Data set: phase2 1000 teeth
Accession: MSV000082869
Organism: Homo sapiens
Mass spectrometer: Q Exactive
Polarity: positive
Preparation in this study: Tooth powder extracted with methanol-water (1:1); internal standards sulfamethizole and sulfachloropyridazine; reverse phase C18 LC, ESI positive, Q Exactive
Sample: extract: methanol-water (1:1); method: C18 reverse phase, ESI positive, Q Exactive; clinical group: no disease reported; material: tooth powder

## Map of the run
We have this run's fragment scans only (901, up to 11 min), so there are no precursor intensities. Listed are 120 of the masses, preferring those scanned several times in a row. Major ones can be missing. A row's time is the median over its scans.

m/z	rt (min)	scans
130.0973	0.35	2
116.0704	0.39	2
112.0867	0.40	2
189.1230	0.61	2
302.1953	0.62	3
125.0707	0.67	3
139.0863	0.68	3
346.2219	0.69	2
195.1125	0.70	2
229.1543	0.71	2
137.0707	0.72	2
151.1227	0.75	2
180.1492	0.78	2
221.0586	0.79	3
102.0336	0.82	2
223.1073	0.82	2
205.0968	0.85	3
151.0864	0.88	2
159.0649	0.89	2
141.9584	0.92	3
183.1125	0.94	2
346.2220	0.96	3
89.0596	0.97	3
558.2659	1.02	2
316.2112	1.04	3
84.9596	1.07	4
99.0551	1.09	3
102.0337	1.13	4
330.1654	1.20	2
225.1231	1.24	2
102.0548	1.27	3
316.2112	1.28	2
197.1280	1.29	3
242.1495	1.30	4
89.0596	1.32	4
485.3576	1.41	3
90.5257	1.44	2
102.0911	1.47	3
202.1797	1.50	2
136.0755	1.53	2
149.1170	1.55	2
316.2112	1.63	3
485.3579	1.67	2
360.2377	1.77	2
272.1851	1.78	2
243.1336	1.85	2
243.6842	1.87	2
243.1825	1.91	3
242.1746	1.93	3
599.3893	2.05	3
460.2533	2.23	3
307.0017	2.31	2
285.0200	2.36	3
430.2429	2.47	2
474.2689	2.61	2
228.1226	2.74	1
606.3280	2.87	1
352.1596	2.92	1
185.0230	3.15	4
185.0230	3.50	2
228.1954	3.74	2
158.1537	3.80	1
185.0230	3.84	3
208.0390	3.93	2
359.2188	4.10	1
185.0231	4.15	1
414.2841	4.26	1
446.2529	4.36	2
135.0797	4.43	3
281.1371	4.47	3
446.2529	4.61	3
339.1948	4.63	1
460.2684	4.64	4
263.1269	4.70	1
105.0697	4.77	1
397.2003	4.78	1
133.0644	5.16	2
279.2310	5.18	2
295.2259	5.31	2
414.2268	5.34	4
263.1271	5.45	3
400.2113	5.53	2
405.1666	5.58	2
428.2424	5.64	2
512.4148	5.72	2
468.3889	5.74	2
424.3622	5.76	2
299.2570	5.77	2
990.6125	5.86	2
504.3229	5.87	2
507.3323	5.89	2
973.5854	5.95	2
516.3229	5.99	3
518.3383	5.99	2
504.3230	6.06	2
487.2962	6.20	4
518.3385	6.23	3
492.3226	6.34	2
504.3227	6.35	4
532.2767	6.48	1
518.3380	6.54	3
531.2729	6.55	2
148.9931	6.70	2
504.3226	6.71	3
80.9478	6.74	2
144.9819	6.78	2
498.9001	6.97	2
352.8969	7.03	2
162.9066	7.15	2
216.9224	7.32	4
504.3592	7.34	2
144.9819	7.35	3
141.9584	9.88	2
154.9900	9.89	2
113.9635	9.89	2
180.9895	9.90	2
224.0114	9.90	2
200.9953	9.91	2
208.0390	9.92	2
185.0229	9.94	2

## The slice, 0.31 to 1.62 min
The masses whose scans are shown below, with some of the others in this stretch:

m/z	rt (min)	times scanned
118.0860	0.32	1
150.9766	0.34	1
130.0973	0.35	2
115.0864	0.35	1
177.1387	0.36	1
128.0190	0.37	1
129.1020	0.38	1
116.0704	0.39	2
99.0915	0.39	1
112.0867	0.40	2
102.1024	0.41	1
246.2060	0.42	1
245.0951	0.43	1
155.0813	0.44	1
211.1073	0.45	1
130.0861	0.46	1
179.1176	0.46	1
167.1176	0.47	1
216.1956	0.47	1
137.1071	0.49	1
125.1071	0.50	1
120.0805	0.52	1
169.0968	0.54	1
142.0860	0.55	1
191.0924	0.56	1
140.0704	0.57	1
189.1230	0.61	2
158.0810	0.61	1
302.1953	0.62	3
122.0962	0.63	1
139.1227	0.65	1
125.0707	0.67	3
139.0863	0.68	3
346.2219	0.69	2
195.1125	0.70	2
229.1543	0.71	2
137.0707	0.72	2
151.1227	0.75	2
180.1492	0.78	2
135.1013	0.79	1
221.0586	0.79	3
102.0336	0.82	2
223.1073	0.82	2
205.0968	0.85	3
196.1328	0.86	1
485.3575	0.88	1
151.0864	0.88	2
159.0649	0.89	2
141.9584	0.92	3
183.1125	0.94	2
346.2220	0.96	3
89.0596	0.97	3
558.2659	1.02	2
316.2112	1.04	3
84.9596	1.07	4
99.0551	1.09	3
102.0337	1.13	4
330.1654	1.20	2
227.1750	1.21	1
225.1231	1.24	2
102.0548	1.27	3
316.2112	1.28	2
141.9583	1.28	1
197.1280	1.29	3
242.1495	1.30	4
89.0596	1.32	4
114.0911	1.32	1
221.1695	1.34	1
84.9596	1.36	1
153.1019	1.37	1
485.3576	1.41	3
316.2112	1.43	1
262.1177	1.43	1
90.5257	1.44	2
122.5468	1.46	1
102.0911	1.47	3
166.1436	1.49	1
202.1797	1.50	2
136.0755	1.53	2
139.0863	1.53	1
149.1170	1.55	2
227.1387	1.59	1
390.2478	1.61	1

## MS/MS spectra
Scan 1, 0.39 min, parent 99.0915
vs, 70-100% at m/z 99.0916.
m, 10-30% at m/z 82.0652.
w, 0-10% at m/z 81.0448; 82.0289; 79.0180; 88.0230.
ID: Ion formula C5H11N2+; adduct and structure open. May be an in-source fragment.
Peak assignments:
  99.0916 precursor
  82.0652 C5H8N+ (NH3 lost)

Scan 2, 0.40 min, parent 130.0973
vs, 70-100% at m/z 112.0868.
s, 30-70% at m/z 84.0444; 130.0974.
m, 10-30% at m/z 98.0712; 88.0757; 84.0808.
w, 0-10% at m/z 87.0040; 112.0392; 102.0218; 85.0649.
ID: Ion formula C5H12N3O+; adduct and structure open.
Peak assignments:
  130.0974 precursor
  112.0868 C5H10N3+ (H2O lost)
  98.0712 C4H8N3+ (CH4O lost)
  88.0757 C4H10NO+ (CH2N2 lost)
  84.0444 C4H6NO+ (CH6N2 lost)
Structure candidates for C5H11N3O [M+H]+, most likely first:
  2-hydroxypyrrolidine-1-carboximidamide, N=C(N)N1CCCC1O (0.06)
  4-guanidinobutanal, N=C(N)NCCCC=O (0.05)
  other (0.89)

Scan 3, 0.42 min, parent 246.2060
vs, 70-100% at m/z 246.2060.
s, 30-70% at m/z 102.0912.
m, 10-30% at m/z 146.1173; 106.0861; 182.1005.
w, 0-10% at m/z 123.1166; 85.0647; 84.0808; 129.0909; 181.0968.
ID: Ion formula C13H28NO3+; adduct and structure open.
Peak assignments:
  246.2060 precursor
  146.1173 C7H16NO2+
  129.0909 C7H13O2+
  123.1166 C9H15+
  106.0861 C4H12NO2+
  102.0912 C5H12NO+
  85.0647 C5H9O+
  84.0808 C5H10N+
Structure candidates for C13H27NO3 [M+H]+, most likely first:
  CC1(C)CC(O)CC(C)(C)N1CCOCCO (in silico) (0.20)
  CC1(C)CC(OCCO)CC(C)(C)N1CCO (0.07)
  other (0.73)

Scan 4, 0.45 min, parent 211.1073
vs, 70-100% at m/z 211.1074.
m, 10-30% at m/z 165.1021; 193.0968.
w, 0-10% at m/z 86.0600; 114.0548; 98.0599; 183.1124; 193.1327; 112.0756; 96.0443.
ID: Ion formula C10H15N2O3+; adduct and structure open. Likely class: Carboxylic acids and derivatives.
Peak assignments:
  211.1074 precursor
  193.0968 C10H13N2O2+ (H2O lost)
  183.1124 C9H15N2O2+ (CO lost)
  165.1021 C9H13N2O+ (CH2O2 lost)
  114.0548 C5H8NO2+ (C5H7NO lost)
  112.0756 C6H10NO+ (C4H5NO2 lost)
  98.0599 C5H8NO+
  96.0443 C5H6NO+
  86.0600 C4H8NO+
Structure candidates for C10H14N2O3 [M+H]+, most likely first:
  Pelopurin A, O=C1C2CCCN2C(=O)C2(O)CCCN12 (0.24)
  Cyclic-Pro-hyp, O=C1C2CC(O)CN2C(=O)C2CCCN12 (0.16)
  C=CCC1C(=O)N2CCCC2C(=O)N1O (0.10)
  other (0.50)

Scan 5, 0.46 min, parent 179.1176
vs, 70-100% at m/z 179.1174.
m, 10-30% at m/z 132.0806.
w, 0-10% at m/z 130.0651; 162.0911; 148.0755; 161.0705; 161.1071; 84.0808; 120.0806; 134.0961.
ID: Ion formula C10H15N2O+; adduct and structure open.
Peak assignments:
  179.1174 precursor
  162.0911 C10H12NO+ (NH3 lost)
  161.1071 C10H13N2+ (H2O lost)
  148.0755 C9H10NO+ (CH5N lost)
  134.0961 C9H12N+ (CH3NO lost)
  132.0806 C9H10N+ (CH5NO lost)
  130.0651 C9H8N+
  120.0806 C8H10N+ (C2H5NO lost)
  84.0808 C5H10N+ (C5H5NO lost)

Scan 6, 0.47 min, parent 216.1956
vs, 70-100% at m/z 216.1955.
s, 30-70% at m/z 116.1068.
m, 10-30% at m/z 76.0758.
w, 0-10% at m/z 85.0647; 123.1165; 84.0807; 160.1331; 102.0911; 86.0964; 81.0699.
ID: Ion formula C12H26NO2+; adduct and structure open.
Peak assignments:
  216.1955 precursor
  123.1165 C9H15+
  116.1068 C6H14NO+
  85.0647 C5H9O+
  84.0807 C5H10N+
  76.0758 C3H10NO+

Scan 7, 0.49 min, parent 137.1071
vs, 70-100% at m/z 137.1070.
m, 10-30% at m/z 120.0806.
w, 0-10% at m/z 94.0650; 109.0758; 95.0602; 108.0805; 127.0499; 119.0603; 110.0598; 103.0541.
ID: Ion formula C8H13N2+; adduct and structure open.
Peak assignments:
  137.1070 precursor
  120.0806 C8H10N+ (NH3 lost)
  109.0758 C6H9N2+ (C2H4 lost)
  108.0805 C7H10N+ (CH3N lost)
  95.0602 C5H7N2+ (C3H6 lost)
  94.0650 C6H8N+ (C2H5N lost)

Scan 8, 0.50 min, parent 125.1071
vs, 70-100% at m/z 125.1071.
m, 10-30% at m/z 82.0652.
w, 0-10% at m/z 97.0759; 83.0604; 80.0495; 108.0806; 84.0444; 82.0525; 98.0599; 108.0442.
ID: Ion formula C7H13N2+; adduct and structure open.
Peak assignments:
  125.1071 precursor
  108.0806 C7H10N+ (NH3 lost)
  97.0759 C5H9N2+ (C2H4 lost)
  83.0604 C4H7N2+ (C3H6 lost)
  82.0652 C5H8N+ (C2H5N lost)
  80.0495 C5H6N+ (C2H7N lost)

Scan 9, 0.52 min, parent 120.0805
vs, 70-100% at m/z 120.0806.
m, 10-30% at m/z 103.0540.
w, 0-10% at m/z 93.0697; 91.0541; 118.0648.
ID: Ion formula C8H10N+; adduct and structure open.
Peak assignments:
  120.0806 precursor
  103.0540 C8H7+ (NH3 lost)
  93.0697 C7H9+ (HCN lost)
  91.0541 C7H7+ (CH3N lost)

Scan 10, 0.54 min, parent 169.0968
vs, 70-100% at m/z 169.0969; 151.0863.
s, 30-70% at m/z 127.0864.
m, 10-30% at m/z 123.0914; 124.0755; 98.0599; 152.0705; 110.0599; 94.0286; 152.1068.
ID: Ion formula C8H13N2O2+; adduct and structure open.
Peak assignments:
  169.0969 precursor
  152.0705 C8H10NO2+ (NH3 lost)
  151.0863 C8H11N2O+ (H2O lost)
  127.0864 C6H11N2O+ (C2H2O lost)
  124.0755 C7H10NO+ (CH3NO lost)
  123.0914 C7H11N2+ (CH2O2 lost)
  110.0599 C6H8NO+ (C2H5NO lost)
  98.0599 C5H8NO+ (C3H5NO lost)
  94.0286 C5H4NO+ (C3H9NO lost)

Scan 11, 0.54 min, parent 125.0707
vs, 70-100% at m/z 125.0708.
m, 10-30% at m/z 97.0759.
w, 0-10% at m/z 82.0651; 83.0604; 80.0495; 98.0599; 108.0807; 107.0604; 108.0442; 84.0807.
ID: C6H9N2O+; most likely C6H8N2O as [M+H]+. No structure assigned.
Peak assignments:
  125.0708 precursor
  108.0442 C6H6NO+ (NH3 lost)
  107.0604 C6H7N2+ (H2O lost)
  98.0599 C5H8NO+ (HCN lost)
  97.0759 C5H9N2+ (CO lost)
  83.0604 C4H7N2+ (C2H2O lost)
  82.0651 C5H8N+ (HNCO lost)
  80.0495 C5H6N+ (CH3NO lost)
Structure candidates for C6H8N2O [M+H]+, most likely first:
  4,6-dimethyl-1H-pyrimidin-2-one, Cc1cc(C)[nH]c(=O)n1 (0.07)
  6-methyl-2-methylidene-1H-pyrimidin-4-one, C=C1NC(=O)C=C(C)N1 (0.06)
  other (0.87)

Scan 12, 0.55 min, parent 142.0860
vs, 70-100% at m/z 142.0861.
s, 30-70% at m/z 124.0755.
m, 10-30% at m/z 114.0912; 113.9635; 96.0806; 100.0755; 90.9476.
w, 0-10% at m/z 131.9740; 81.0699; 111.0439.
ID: Ion formula C7H12NO2+; adduct and structure open.
Peak assignments:
  142.0861 precursor
  124.0755 C7H10NO+ (H2O lost)
  114.0912 C6H12NO+ (CO lost)
  111.0439 C6H7O2+ (CH5N lost)
  100.0755 C5H10NO+ (C2H2O lost)
  96.0806 C6H10N+ (CH2O2 lost)
  81.0699 C6H9+ (CH3NO2 lost)

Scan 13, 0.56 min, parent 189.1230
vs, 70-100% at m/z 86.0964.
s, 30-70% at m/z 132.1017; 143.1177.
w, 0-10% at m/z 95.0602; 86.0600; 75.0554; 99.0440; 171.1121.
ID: C8H17N2O3+; most likely C8H16N2O3 as [M+H]+. No structure assigned. Likely class: Carboxylic acids and derivatives.
Peak assignments:
  143.1177 C7H15N2O+ (CH2O2 lost)
  132.1017 C6H14NO2+ (C2H3NO lost)
  95.0602 C5H7N2+
  86.0964 C5H12N+
Structure candidates for C8H16N2O3 [M+H]+, most likely first:
  Gly-Ile, CCC(C)C(NC(=O)CN)C(=O)O (0.16)
  Gly-Leu, CC(C)CC(NC(=O)CN)C(=O)O (0.12)
  other (0.72)

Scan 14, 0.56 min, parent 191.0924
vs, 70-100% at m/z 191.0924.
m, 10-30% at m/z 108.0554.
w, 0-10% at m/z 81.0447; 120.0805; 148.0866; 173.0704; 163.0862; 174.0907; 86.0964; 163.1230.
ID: C9H11N4O+; most likely C9H10N4O as [M+H]+. No structure assigned.
Peak assignments:
  191.0924 precursor
  174.0907 C9H10N4+•
  148.0866 C8H10N3+ (HNCO lost)
  120.0805 C8H10N+ (CHN3O lost)
  108.0554 C5H6N3+ (C4H5NO lost)
  81.0447 C4H5N2+

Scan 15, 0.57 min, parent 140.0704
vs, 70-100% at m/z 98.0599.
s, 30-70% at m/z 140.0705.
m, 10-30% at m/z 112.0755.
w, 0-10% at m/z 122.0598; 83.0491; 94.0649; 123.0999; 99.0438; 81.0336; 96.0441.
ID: Ion formula C7H10NO2+; adduct and structure open.
Peak assignments:
  140.0705 precursor
  122.0598 C7H8NO+ (H2O lost)
  112.0755 C6H10NO+ (CO lost)
  98.0599 C5H8NO+ (C2H2O lost)
  83.0491 C5H7O+ (C2H3NO lost)

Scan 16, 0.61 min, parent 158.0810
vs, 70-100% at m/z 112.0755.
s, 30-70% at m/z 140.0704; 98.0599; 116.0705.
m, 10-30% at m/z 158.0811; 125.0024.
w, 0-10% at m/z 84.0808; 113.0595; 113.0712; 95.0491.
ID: C7H12NO3+; most likely C7H11NO3 as [M+H]+. No structure assigned.
Peak assignments:
  158.0811 precursor
  140.0704 C7H10NO2+ (H2O lost)
  116.0705 C5H10NO2+ (C2H2O lost)
  113.0595 C6H9O2+ (CH3NO lost)
  112.0755 C6H10NO+ (CH2O2 lost)
  98.0599 C5H8NO+ (C2H4O2 lost)
  95.0491 C6H7O+ (CH5NO2 lost)
  84.0808 C5H10N+ (C2H2O3 lost)
Structure candidates for C7H11NO3 [M+H]+, most likely first:
  N-acetylproline, CC(=O)N1CCCC1C(=O)O (0.19)
  other (0.81)

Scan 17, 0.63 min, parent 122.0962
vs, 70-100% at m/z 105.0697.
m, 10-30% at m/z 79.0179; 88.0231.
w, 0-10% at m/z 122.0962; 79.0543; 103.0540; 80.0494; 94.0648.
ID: Ion formula C8H12N+; adduct and structure open.
Peak assignments:
  122.0962 precursor
  105.0697 C8H9+ (NH3 lost)

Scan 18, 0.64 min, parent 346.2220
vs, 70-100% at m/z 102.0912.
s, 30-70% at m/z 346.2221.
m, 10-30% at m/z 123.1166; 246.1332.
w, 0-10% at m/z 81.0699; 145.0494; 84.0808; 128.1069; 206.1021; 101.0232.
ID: Ion formula C17H32NO6+; adduct and structure open.
Peak assignments:
  346.2221 precursor
  246.1332 C11H20NO5+
  145.0494 C6H9O4+
  128.1069 C7H14NO+
  123.1166 C9H15+
  102.0912 C5H12NO+
  84.0808 C5H10N+
  81.0699 C6H9+

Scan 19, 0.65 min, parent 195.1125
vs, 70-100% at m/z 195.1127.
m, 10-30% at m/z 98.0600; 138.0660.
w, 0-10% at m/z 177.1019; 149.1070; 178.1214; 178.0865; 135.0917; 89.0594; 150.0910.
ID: Ion formula C10H15N2O2+; adduct and structure open.
Peak assignments:
  195.1127 precursor
  178.0865 C10H12NO2+ (NH3 lost)
  177.1019 C10H13N2O+ (H2O lost)
  150.0910 C9H12NO+ (CH3NO lost)
  149.1070 C9H13N2+ (CH2O2 lost)
  135.0917 C8H11N2+ (C2H4O2 lost)
  98.0600 C5H8NO+ (C5H7NO lost)

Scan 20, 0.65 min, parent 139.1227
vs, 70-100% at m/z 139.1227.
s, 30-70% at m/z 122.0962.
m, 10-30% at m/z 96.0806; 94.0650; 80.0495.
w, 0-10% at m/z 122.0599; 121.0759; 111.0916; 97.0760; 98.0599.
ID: Ion formula C8H15N2+; adduct and structure open.
Peak assignments:
  139.1227 precursor
  122.0962 C8H12N+ (NH3 lost)
  111.0916 C6H11N2+ (C2H4 lost)
  97.0760 C5H9N2+ (C3H6 lost)
  96.0806 C6H10N+ (C2H5N lost)
  94.0650 C6H8N+ (C2H7N lost)
  80.0495 C5H6N+ (C3H9N lost)

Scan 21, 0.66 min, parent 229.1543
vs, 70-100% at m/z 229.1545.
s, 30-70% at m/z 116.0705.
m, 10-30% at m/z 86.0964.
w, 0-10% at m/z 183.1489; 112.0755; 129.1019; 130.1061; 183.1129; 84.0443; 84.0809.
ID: C11H21N2O3+; most likely C11H20N2O3 as [M+H]+. No structure assigned.
Peak assignments:
  229.1545 precursor
  183.1489 C10H19N2O+ (CH2O2 lost)
  183.1129 C9H15N2O2+ (C2H6O lost)
  129.1019 C6H13N2O+
  116.0705 C5H10NO2+
  112.0755 C6H10NO+
  86.0964 C5H12N+
  84.0809 C5H10N+
  84.0443 C4H6NO+
Structure candidates for C11H20N2O3 [M+H]+, most likely first:
  Leucylproline, CC(C)CC(N)C(=O)N1CCCC1C(=O)O (0.05)
  Pro-ile, CCC(C)C(NC(=O)C1CCCN1)C(=O)O (0.04)
  H-Ile-Pro-OH, CCC(C)C(N)C(=O)N1CCCC1C(=O)O (0.04)
  other (0.87)

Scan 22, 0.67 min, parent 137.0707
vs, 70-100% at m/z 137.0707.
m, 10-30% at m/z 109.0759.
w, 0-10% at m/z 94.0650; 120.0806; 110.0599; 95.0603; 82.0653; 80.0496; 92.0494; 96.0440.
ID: Ion formula C7H9N2O+; adduct and structure open.
Peak assignments:
  137.0707 precursor
  110.0599 C6H8NO+ (HCN lost)
  109.0759 C6H9N2+ (CO lost)
  96.0440 C5H6NO+ (C2H3N lost)
  95.0603 C5H7N2+ (C2H2O lost)
  94.0650 C6H8N+ (HNCO lost)
  92.0494 C6H6N+ (CH3NO lost)
  82.0653 C5H8N+ (C2HNO lost)
  80.0496 C5H6N+ (C2H3NO lost)

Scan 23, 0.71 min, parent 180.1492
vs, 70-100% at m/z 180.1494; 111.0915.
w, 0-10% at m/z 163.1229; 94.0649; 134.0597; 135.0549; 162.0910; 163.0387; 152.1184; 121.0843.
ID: Ion formula C10H18N3+; adduct and structure open.
Peak assignments:
  180.1494 precursor
  163.1229 C10H15N2+ (NH3 lost)
  111.0915 C6H11N2+ (C4H7N lost)
  94.0649 C6H8N+ (C4H10N2 lost)

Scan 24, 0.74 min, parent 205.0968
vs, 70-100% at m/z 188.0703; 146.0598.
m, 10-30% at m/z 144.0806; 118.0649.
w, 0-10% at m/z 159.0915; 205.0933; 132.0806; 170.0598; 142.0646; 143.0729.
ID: [M+H]+, C11H12N2O2, NC(Cc1c[nH]c2ccccc12)C(=O)O, Tryptophan [level 2] Could also be O=C(O)CNCc1c[nH]c2ccccc12.
Peak assignments:
  188.0703 C11H10NO2+ (NH3 lost)
  170.0598 C11H8NO+ (H2O + NH3 lost)
  159.0915 C10H11N2+ (CH2O2 lost)
  146.0598 C9H8NO+ (C2H5NO lost)
  144.0806 C10H10N+ (CH3NO2 lost)
  142.0646 C10H8N+ (CH5NO2 lost)
  132.0806 C9H10N+ (C2H3NO2 lost)
  118.0649 C8H8N+ (C3H5NO2 lost)

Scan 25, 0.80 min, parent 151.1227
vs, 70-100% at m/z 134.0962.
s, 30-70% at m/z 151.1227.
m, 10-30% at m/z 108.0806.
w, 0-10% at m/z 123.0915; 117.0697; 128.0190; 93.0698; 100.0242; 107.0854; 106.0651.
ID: Ion formula C9H15N2+; adduct and structure open.
Peak assignments:
  151.1227 precursor
  134.0962 C9H12N+ (NH3 lost)
  123.0915 C7H11N2+ (C2H4 lost)
  108.0806 C7H10N+ (C2H5N lost)

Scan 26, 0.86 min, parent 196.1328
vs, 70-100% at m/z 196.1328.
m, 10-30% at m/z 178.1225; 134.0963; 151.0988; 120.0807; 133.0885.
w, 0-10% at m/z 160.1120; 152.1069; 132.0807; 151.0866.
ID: [M+H]+, C11H17NO2, Cc1ccc(N(CCO)CCO)cc1, 2,2'-[(4-Methylphenyl)imino]diethanol [level 2].
Peak assignments:
  196.1328 precursor
  178.1225 C11H16NO+ (H2O lost)
  160.1120 C11H14N+ (2 H2O lost)
  152.1069 C9H14NO+ (C2H4O lost)
  151.0988 C9H13NO+•
  134.0963 C9H12N+ (C2H6O2 lost)
  132.0807 C9H10N+
  120.0807 C8H10N+ (C3H8O2 lost)

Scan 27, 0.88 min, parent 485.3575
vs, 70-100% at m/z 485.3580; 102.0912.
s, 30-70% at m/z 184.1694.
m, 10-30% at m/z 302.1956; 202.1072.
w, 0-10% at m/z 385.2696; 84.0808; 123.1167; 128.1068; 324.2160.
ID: C26H49N2O6+; most likely C26H48N2O6 as [M+H]+. No structure assigned.
Peak assignments:
  485.3580 precursor
  385.2696 C20H37N2O5+
  324.2160 C18H30NO4+
  302.1956 C15H28NO5+
  202.1072 C9H16NO4+
  184.1694 C11H22NO+
  128.1068 C7H14NO+
  123.1167 C9H15+
  102.0912 C5H12NO+
  84.0808 C5H10N+
Structure candidates for C26H48N2O6 [M+H]+, most likely first:
  CC1(C)CC(OC(=O)CCC(=O)OC2CC(C)(C)N(CCO)C(C)(C)C2)CC(C)(C)N1CCO (0.49)
  CCON1C(C)(C)CC(OC(=O)CCC(=O)OC2CC(C)(C)N(OCC)C(C)(C)C2)CC1(C)C (0.05)
  other (0.46)

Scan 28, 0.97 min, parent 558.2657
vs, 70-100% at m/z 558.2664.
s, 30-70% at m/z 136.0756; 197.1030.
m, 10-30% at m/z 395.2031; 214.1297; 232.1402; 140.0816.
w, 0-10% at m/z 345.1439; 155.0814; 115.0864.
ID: C26H36N7O7+; most likely C26H35N7O7 as [M+H]+. No structure assigned.
Peak assignments:
  558.2664 precursor
  395.2031 C17H27N6O5+
  345.1439 C18H21N2O5+
  232.1402 C8H18N5O3+
  214.1297 C8H16N5O2+
  197.1030 C8H13N4O2+
  155.0814 C7H11N2O2+
  140.0816 C6H10N3O+
  136.0756 C8H10NO+
  115.0864 C5H11N2O+
Structure candidates for C26H35N7O7 [M+H]+, most likely first:
  N=C(N)NCCCC(NC(=O)CN)C(=O)NC(Cc1ccc(O)cc1)C(=O)NC(Cc1ccc(O)cc1)C(=O)O (in silico) (0.13)
  other (0.87)

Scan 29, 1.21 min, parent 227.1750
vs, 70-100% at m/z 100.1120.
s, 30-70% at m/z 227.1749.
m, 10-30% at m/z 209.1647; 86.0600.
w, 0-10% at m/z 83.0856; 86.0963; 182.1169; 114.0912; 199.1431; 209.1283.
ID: Ion formula C12H23N2O2+; adduct and structure open.
Peak assignments:
  227.1749 precursor
  209.1647 C12H21N2O+ (H2O lost)
  100.1120 C6H14N+
  86.0963 C5H12N+
  86.0600 C4H8NO+
  83.0856 C6H11+

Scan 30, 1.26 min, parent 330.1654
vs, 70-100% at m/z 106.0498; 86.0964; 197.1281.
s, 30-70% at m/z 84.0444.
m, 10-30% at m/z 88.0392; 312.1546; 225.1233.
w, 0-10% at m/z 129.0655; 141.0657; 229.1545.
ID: Ion formula C14H24N3O6+; adduct and structure open.
Peak assignments:
  312.1546 C14H22N3O5+ (H2O lost)
  229.1545 C11H21N2O3+
  225.1233 C11H17N2O3+
  197.1281 C10H17N2O2+
  141.0657 C6H9N2O2+
  129.0655 C5H9N2O2+
  106.0498 C3H8NO3+
  88.0392 C3H6NO2+
  86.0964 C5H12N+
  84.0444 C4H6NO+
Structure candidates, most likely first:
  Glu-Leu-Ser, CC(C)CC(NC(=O)C(N)CCC(=O)O)C(=O)NC(CO)C(=O)O as [M+H-H2O]+ (0.12)
  CC(C)CC(NC(=O)C1CCC(=O)N1)C(=O)NC(CO)C(=O)O as [M+H]+ (in silico) (0.07)
  Glu-Ile-Ser, CCC(C)C(NC(=O)C(N)CCC(=O)O)C(=O)NC(CO)C(=O)O as [M+H-H2O]+ (0.04)
  other (0.77)

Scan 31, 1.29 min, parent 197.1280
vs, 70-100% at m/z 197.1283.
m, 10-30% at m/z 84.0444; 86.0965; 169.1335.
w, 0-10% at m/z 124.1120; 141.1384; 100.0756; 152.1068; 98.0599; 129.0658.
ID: Ion formula C10H17N2O2+; adduct and structure open.
Peak assignments:
  197.1283 precursor
  169.1335 C9H17N2O+ (CO lost)
  152.1068 C9H14NO+ (CH3NO lost)
  141.1384 C8H17N2+ (C2O2 lost)
  129.0658 C5H9N2O2+ (C5H8 lost)
  124.1120 C8H14N+ (C2H3NO2 lost)
  100.0756 C5H10NO+ (C5H7NO lost)
  98.0599 C5H8NO+ (C5H9NO lost)
  86.0965 C5H12N+
  84.0444 C4H6NO+

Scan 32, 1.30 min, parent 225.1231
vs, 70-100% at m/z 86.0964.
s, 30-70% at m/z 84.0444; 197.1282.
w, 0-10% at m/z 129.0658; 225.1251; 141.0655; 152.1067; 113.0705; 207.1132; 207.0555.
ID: Ion formula C11H17N2O3+; adduct and structure open.
Peak assignments:
  225.1251 precursor
  197.1282 C10H17N2O2+ (CO lost)
  141.0655 C6H9N2O2+ (C5H8O lost)
  129.0658 C5H9N2O2+ (C6H8O lost)
  86.0964 C5H12N+
  84.0444 C4H6NO+

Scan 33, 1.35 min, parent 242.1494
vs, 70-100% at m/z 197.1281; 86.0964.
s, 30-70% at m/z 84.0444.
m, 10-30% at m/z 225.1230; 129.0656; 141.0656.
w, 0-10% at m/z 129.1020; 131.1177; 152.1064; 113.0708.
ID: [M+H]+ of C11H19N3O3; a weak lead is CC(C)CC1NC(=O)C(CCC(N)=O)NC1=O or something close to it.
Peak assignments:
  225.1230 C11H17N2O3+ (NH3 lost)
  197.1281 C10H17N2O2+ (CH3NO lost)
  141.0656 C6H9N2O2+
  129.1020 C6H13N2O+
  129.0656 C5H9N2O2+
  86.0964 C5H12N+
  84.0444 C4H6NO+

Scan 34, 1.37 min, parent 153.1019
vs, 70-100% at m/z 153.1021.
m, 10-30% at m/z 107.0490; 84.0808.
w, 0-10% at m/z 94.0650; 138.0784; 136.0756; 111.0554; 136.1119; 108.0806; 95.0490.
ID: Ion formula C8H13N2O+; adduct and structure open.
Peak assignments:
  153.1021 precursor
  138.0784 C7H10N2O+•
  136.0756 C8H10NO+ (NH3 lost)
  111.0554 C5H7N2O+ (C3H6 lost)
  108.0806 C7H10N+ (CH3NO lost)
  107.0490 C7H7O+ (CH6N2 lost)
  95.0490 C6H7O+ (C2H6N2 lost)
  94.0650 C6H8N+ (C2H5NO lost)
  84.0808 C5H10N+ (C3H3NO lost)

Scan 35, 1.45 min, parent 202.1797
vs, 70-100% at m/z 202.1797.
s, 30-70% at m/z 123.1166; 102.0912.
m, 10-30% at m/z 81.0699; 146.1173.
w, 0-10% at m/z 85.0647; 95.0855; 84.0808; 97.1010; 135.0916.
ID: C11H23NO2, [M+H]+: 4-Hydroxy-1-(2-hydroxyethyl)-2,2,6,6-tetramethylpiperidine or an isomer (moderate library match). CC1(C)CC(O)CC(C)(C)N1CCO.
Peak assignments:
  202.1797 precursor
  146.1173 C7H16NO2+ (C4H8 lost)
  123.1166 C9H15+
  102.0912 C5H12NO+
  85.0647 C5H9O+
  84.0808 C5H10N+
  81.0699 C6H9+

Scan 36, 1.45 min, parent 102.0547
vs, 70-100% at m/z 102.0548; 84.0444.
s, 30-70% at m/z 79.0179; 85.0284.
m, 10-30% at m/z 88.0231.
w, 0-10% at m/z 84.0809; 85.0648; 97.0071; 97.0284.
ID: C4H8NO2+; most likely C4H7NO2 as [M+H]+. No structure assigned.
Peak assignments:
  102.0548 precursor
  85.0284 C4H5O2+ (NH3 lost)
  84.0444 C4H6NO+ (H2O lost)
Structure candidates, most likely first:
  .gamma.-Amino-.beta.-hydroxybutyric acid, NCC(O)CC(=O)O as [M+H-H2O]+ (0.19)
  4-aminobut-2-enoic acid, NCC=CC(=O)O as [M+H]+ (0.04)
  3-iminobutanoic acid, CC(=N)CC(=O)O as [M+H]+ (0.03)
  other (0.74)

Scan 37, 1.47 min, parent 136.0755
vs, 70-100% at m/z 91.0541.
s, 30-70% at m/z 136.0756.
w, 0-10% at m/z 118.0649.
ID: Ion formula C8H10NO+; adduct and structure open.
Peak assignments:
  136.0756 precursor
  91.0541 C7H7+ (CH3NO lost)

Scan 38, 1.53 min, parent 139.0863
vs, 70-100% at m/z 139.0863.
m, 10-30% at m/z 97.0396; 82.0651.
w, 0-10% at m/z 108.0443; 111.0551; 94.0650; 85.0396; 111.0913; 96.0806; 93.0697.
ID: Ion formula C7H11N2O+; adduct and structure open.
Peak assignments:
  139.0863 precursor
  111.0913 C6H11N2+ (CO lost)
  111.0551 C5H7N2O+ (C2H4 lost)
  108.0443 C6H6NO+ (CH5N lost)
  97.0396 C4H5N2O+ (C3H6 lost)
  96.0806 C6H10N+ (HNCO lost)
  94.0650 C6H8N+ (CH3NO lost)
  85.0396 C3H5N2O+ (C4H6 lost)
  82.0651 C5H8N+ (C2H3NO lost)

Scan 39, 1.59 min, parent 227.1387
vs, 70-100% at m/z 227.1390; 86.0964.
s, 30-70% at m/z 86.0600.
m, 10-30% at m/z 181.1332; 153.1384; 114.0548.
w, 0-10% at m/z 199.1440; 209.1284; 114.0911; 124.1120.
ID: C11H19N2O3+; most likely C11H18N2O3 as [M+H]+. No structure assigned. Likely class: Carboxylic acids and derivatives.
Peak assignments:
  227.1390 precursor
  209.1284 C11H17N2O2+ (H2O lost)
  199.1440 C10H19N2O2+ (CO lost)
  181.1332 C10H17N2O+ (CH2O2 lost)
  153.1384 C9H17N2+ (C2H2O3 lost)
  114.0911 C6H12NO+
  114.0548 C5H8NO2+
  86.0964 C5H12N+
  86.0600 C4H8NO+
Structure candidates for C11H18N2O3 [M+H]+, most likely first:
  CC(C)CC1NC(=O)C2C(O)CCN2C1=O (0.27)
  cyclo(L-Leu-L-4-Hyp), CC(C)CC1NC(=O)C2CC(O)CN2C1=O (0.12)
  cyclo(2-Hydroxy-Pro-Leu), CC(C)CC1NC(=O)C2(O)CCCN2C1=O (0.09)
  CCC(C)C1NC(=O)C2C(O)CCN2C1=O (0.06)
  CC(C)CC1N=C(O)C2CCC(O)N2C1=O (0.06)
  other (0.40)

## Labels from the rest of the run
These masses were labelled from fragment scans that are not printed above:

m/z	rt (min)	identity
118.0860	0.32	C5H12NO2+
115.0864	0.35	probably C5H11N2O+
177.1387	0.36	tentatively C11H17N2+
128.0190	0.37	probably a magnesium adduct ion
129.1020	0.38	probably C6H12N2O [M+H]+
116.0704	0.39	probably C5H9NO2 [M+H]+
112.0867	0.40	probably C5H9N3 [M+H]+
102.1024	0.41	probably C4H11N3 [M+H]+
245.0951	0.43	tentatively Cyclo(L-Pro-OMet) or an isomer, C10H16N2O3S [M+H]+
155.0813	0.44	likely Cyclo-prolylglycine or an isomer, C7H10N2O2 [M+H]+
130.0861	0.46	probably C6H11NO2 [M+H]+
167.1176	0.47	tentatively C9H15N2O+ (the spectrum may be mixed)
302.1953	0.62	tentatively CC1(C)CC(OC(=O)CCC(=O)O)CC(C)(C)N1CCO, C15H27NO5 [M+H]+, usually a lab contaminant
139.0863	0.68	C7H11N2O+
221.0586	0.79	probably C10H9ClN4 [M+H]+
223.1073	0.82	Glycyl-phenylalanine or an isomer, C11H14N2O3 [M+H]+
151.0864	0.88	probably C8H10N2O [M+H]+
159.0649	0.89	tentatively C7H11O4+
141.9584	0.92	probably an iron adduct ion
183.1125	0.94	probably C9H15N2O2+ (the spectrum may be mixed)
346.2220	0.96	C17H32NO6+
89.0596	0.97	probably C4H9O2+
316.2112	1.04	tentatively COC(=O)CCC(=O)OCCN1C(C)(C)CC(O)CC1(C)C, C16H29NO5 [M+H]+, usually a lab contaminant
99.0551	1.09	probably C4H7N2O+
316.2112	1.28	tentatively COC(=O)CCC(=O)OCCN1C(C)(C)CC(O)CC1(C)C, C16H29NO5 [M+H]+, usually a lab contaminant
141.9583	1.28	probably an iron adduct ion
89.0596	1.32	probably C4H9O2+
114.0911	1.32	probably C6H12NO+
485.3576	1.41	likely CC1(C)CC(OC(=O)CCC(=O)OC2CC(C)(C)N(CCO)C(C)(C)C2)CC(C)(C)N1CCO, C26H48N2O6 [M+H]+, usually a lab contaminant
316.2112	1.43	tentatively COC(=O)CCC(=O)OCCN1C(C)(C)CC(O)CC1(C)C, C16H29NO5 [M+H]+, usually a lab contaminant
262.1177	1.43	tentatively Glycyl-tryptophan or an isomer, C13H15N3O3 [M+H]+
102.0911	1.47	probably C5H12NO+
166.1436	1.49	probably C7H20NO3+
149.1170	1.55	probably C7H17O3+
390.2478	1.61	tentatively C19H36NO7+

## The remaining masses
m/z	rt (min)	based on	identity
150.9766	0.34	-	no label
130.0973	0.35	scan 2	C5H12N3O+
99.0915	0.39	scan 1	C5H11N2+
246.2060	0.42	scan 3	C13H28NO3+
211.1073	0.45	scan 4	C10H15N2O3+
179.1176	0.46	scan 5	C10H15N2O+
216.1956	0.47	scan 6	C12H26NO2+
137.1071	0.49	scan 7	C8H13N2+
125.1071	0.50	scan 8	C7H13N2+
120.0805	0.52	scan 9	C8H10N+
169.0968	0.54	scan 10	C8H13N2O2+
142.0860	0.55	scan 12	C7H12NO2+
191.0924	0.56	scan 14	probably C9H10N4O [M+H]+
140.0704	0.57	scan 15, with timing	probably [M+H-H2O]+ of the molecule that gives 158.0810 (C7H11NO3)
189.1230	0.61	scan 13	probably C8H16N2O3 [M+H]+
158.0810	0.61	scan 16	probably C7H11NO3 [M+H]+
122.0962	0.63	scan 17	C8H12N+
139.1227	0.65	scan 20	C8H15N2+
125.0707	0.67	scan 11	probably C6H8N2O [M+H]+
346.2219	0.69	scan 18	C17H32NO6+
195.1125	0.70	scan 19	C10H15N2O2+
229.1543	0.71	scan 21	probably C11H20N2O3 [M+H]+
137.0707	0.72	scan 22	C7H9N2O+
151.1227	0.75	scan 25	C9H15N2+
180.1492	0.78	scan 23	C10H18N3+
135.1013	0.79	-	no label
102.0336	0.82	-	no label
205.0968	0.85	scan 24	putatively Tryptophan or an isomer, C11H12N2O2 [M+H]+
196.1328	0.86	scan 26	putatively 2,2'-[(4-Methylphenyl)imino]diethanol, C11H17NO2 [M+H]+, usually a lab contaminant
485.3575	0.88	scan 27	probably C26H48N2O6 [M+H]+
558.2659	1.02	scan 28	probably C26H35N7O7 [M+H]+
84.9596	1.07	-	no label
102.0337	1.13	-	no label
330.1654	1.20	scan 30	C14H24N3O6+
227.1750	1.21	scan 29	C12H23N2O2+
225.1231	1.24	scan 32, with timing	probably [M+H-NH3]+ of the molecule that gives 242.1495 (tentatively CC(C)CC1NC(=O)C(CCC(N)=O)NC1=O or an isomer)
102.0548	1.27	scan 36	probably C4H7NO2 [M+H]+
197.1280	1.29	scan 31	C10H17N2O2+
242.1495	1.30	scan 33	tentatively CC(C)CC1NC(=O)C(CCC(N)=O)NC1=O or an isomer, C11H19N3O3 [M+H]+
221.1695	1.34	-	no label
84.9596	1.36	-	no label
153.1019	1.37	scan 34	C8H13N2O+
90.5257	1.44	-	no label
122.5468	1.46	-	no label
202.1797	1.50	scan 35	tentatively 4-Hydroxy-1-(2-hydroxyethyl)-2,2,6,6-tetramethylpiperidine or an isomer, C11H23NO2 [M+H]+, usually a lab contaminant
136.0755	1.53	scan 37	C8H10NO+
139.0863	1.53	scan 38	C7H11N2O+
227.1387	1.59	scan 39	probably C11H18N2O3 [M+H]+

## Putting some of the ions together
- At 0.61 min, 2 masses probably come from one molecule, C7H11NO3: 158.0810 [M+H]+ and 140.0704 [M+H-H2O]+.
- At 1.30 min, 2 masses probably come from one molecule, tentatively CC(C)CC1NC(=O)C(CCC(N)=O)NC1=O or an isomer (C11H19N3O3): 242.1495 [M+H]+ and 225.1231 [M+H-NH3]+.